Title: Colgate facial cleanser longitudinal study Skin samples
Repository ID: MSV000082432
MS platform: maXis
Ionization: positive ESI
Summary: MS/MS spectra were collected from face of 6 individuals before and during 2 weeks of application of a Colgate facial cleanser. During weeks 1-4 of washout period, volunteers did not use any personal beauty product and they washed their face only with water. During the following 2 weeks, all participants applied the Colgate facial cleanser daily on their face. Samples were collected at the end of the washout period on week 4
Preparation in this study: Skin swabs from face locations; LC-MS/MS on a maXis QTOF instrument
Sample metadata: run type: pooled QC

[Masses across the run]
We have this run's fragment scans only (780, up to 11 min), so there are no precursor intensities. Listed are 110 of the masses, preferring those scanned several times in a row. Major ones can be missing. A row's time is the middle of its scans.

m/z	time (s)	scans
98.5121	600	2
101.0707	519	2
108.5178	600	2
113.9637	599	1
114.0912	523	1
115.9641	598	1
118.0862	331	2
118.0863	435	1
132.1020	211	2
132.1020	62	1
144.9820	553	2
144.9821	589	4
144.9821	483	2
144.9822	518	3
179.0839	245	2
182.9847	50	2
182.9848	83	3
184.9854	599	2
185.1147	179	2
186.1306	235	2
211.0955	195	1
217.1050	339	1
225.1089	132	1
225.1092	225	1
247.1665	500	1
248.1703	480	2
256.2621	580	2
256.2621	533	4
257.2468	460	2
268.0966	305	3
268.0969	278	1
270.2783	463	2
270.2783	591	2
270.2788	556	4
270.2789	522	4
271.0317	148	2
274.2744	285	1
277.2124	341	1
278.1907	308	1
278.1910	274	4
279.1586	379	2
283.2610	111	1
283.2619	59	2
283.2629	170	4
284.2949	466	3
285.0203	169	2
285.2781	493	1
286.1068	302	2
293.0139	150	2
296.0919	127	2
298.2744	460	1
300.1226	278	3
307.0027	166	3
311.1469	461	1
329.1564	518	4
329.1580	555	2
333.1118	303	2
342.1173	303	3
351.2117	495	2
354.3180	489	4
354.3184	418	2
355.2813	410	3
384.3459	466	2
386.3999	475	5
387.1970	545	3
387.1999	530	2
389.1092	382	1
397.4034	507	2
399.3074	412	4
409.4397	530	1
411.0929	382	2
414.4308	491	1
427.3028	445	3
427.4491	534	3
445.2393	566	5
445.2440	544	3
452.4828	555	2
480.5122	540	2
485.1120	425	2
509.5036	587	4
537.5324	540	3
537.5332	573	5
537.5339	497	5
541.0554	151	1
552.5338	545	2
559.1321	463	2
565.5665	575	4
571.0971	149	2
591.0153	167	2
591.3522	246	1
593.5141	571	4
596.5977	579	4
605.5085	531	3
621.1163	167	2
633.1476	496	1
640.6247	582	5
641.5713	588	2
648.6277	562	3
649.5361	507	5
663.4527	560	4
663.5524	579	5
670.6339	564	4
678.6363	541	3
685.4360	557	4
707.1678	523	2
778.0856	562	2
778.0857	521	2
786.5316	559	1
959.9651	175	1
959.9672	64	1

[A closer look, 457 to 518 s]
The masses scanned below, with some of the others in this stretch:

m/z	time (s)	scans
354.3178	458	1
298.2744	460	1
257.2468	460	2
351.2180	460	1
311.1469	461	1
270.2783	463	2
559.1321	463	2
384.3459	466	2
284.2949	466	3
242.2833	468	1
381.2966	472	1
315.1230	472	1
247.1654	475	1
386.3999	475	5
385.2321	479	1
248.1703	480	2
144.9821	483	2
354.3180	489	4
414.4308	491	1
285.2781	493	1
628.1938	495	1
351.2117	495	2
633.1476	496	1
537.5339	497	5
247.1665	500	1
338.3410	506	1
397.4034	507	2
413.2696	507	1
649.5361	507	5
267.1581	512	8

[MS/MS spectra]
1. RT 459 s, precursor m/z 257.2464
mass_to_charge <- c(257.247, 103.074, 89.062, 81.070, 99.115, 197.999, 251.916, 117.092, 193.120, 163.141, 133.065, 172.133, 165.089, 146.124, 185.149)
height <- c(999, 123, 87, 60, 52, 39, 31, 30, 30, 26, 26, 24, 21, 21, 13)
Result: Tentatively Ethyl myristate, CCCCCCCCCCCCCC(=O)OCC or a related isomer (C16H32O2, [M+H]+).

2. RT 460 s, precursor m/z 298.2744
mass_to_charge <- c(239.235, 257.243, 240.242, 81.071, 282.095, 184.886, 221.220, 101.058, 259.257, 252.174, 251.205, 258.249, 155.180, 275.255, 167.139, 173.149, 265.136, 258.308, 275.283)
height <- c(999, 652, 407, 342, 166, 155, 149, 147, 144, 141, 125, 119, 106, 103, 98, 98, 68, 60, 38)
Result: Ion formula C18H36NO2+; adduct and structure open.

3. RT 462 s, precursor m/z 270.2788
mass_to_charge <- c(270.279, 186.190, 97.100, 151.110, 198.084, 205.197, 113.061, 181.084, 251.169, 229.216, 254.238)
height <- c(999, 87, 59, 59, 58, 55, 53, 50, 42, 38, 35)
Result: Ion formula probably C17H36NO+. This scan alone may not settle the call.

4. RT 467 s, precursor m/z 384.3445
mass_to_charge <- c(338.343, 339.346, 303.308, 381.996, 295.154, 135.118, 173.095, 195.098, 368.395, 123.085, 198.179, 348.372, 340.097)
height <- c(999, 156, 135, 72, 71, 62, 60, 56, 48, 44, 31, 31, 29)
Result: Ion formula probably C23H46NO3+. Estimated probability 0.65.
Peak formulas, by exact mass: 338.343 C22H44NO+

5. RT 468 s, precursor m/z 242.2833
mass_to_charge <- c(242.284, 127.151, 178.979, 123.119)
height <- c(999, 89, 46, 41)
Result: Ion formula probably C16H36N+.

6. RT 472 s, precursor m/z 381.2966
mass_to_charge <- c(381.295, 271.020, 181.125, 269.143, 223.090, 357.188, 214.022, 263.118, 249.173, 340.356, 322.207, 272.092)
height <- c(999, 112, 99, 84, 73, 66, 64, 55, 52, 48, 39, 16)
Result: Ion formula C21H42NaO4+; adduct and structure open. Another ion of the same compound would help confirm this.

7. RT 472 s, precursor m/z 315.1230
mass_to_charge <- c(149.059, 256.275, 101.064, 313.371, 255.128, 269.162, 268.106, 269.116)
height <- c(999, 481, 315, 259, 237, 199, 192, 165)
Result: Ion formula probably C18H19O5+. This scan alone may not settle the call. Some main peaks are unassigned, so the spectrum may be mixed.

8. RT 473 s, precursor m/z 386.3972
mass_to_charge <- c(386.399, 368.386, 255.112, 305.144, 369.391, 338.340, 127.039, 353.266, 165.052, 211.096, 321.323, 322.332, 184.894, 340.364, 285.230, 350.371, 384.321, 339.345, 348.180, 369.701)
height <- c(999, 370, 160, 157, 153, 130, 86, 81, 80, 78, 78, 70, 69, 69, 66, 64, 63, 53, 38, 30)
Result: Ion formula C24H52NO2+; adduct and structure open. This scan alone may not settle the call.

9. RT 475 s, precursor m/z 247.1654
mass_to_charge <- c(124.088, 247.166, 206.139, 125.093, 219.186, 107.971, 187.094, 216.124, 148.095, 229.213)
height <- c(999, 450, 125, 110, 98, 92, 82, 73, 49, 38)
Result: Ion formula C12H19N6+; adduct and structure open. This scan alone may not settle the call. Estimated probability 0.93.
Peak formulas, by exact mass: 124.088 C6H10N3+; 206.139 C10H16N5+; 216.124 C11H14N5+; 247.166 C12H19N6+ (precursor)

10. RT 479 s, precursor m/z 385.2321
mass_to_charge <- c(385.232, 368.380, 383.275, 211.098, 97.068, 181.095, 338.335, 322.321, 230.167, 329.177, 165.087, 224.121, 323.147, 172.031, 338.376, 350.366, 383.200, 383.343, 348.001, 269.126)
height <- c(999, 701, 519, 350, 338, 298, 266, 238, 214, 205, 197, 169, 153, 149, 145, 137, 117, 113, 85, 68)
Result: Ion formula probably C22H34NaO4+. Another ion of the same compound would help confirm this. Some main peaks are unassigned, so the spectrum may be mixed.

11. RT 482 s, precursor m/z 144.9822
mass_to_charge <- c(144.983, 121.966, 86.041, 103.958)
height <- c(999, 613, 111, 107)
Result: Ion formula probably C5H2N2NaS+. This scan alone may not settle the call.

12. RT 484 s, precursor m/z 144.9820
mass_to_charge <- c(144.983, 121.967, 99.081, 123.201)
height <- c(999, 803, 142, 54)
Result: Ion formula probably C5H2N2NaS+. This scan alone may not settle the call.

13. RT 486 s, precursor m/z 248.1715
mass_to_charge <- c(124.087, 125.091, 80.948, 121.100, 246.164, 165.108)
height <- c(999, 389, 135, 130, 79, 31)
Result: Ion C12H19N6+, likely [M+H]+ of C12H18N6; structure open. The selected precursor is its M+1 isotope peak. Estimated probability 0.76.

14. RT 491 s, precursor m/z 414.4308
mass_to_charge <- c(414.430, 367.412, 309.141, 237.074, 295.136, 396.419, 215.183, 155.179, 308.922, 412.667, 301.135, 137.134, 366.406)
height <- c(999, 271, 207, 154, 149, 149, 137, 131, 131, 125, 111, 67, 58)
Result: Ion formula probably C26H56NO2+. This scan alone may not settle the call.

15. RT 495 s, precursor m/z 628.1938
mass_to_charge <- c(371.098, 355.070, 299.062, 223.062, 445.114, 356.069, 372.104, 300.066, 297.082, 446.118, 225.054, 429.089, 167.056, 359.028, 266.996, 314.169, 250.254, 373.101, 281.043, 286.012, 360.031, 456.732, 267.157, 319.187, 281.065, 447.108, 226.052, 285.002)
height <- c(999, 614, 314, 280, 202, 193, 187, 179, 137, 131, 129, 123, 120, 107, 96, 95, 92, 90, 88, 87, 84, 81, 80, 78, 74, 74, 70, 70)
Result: Likely siloxane background ion. Estimated probability 0.95.

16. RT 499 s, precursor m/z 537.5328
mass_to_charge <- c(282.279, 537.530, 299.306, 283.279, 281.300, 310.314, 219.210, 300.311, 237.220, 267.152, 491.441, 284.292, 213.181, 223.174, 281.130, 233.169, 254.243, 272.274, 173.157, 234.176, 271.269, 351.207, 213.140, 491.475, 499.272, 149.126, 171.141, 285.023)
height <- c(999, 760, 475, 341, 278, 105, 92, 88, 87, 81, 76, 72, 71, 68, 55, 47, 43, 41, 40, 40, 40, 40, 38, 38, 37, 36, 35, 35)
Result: Tentatively N-[2-(hexadecanoylamino)ethyl]hexadecanamide, CCCCCCCCCCCCCCCC(=O)NCCNC(=O)CCCCCCCCCCCCCCC or a related isomer (C34H68N2O2, [M+H]+). Estimated probability 0.63. Class: Fatty Acyls. This scan alone may not settle the call.
Peak formulas, by exact mass: 219.210 C16H27+; 237.220 C16H29O+; 282.279 C18H36NO+; 299.306 C18H39N2O+; 537.530 C34H69N2O2+ (precursor)

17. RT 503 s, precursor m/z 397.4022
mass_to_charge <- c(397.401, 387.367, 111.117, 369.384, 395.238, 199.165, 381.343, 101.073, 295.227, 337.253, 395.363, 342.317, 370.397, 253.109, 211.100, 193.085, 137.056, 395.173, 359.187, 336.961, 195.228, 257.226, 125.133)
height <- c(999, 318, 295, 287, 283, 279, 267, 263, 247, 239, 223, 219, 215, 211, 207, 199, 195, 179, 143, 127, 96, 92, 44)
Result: By mass alone: 125.133 C9H17+, 111.117 C8H15+.

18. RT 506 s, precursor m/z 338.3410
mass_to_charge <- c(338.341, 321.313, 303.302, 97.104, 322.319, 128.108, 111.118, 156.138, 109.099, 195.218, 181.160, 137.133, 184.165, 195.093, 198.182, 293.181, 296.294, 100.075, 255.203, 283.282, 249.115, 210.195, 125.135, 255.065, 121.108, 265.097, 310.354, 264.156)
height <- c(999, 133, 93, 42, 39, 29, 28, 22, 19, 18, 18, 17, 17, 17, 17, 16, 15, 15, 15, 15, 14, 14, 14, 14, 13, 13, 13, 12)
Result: [M+H]+ of FA 22:1 amide, C22H43NO. Estimated probability 0.91.
Peak formulas, by exact mass: 100.075 C5H10NO+; 128.108 C7H14NO+; 137.133 C10H17+; 156.138 C9H18NO+; 296.294 C19H38NO+; 303.302 C22H39+; 321.313 C22H41O+; 338.341 C22H44NO+ (precursor)

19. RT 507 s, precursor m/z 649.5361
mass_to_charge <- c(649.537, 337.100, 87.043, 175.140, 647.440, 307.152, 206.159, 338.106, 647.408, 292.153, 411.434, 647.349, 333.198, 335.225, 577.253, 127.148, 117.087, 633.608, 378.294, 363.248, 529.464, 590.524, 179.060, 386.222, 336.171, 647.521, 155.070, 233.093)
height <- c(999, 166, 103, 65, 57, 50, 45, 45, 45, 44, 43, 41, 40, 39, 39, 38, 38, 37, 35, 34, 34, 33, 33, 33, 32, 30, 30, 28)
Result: By mass alone: 127.148 C9H19+, 87.043 C4H7O2+.

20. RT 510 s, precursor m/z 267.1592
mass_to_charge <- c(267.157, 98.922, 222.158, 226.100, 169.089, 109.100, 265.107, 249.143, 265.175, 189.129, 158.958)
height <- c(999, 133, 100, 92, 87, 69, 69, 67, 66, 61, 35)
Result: Ion formula probably C15H23O4+. This scan alone may not settle the call.

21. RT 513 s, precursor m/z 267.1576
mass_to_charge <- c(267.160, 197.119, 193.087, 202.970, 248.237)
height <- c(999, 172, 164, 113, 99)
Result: Ion formula probably C15H23O4+. This scan alone may not settle the call.

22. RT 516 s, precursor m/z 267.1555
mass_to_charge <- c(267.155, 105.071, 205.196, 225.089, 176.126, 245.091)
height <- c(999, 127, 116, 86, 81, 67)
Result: Ion formula probably C13H24NaO4+. This scan alone may not settle the call.

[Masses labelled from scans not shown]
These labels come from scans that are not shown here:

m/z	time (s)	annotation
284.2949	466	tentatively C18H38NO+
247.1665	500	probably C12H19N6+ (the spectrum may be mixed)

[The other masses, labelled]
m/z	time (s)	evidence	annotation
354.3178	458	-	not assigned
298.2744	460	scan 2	probably C18H36NO2+
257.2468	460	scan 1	tentatively Ethyl myristate or an isomer, C16H32O2 [M+H]+
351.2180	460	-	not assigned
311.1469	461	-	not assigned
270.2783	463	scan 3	tentatively C17H36NO+
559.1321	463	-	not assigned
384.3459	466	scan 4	tentatively C23H46NO3+
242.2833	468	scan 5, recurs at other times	tentatively C16H36N+ (perhaps background, or a peak's tail)
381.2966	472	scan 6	probably C21H42NaO4+
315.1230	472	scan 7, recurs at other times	tentatively C18H19O5+ (the spectrum may be mixed) (perhaps background, or a peak's tail)
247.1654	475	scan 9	probably C12H19N6+
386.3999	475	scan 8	probably C24H52NO2+
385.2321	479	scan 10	tentatively C22H34NaO4+ (the spectrum may be mixed)
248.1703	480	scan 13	perhaps an isotope peak of C12H19N6+
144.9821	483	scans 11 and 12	tentatively C5H2N2NaS+
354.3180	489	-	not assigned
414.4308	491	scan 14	tentatively C26H56NO2+
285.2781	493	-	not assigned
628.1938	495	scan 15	probably a siloxane background ion
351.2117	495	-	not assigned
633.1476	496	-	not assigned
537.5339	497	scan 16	tentatively N-[2-(hexadecanoylamino)ethyl]hexadecanamide or an isomer, C34H68N2O2 [M+H]+, usually a lab contaminant
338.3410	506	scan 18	FA 22:1 amide, C22H43NO [M+H]+, usually a lab contaminant
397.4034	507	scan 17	not assigned
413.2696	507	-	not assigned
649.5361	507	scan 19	not assigned
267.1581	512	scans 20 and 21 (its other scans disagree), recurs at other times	tentatively C15H23O4+ (perhaps background, or a peak's tail)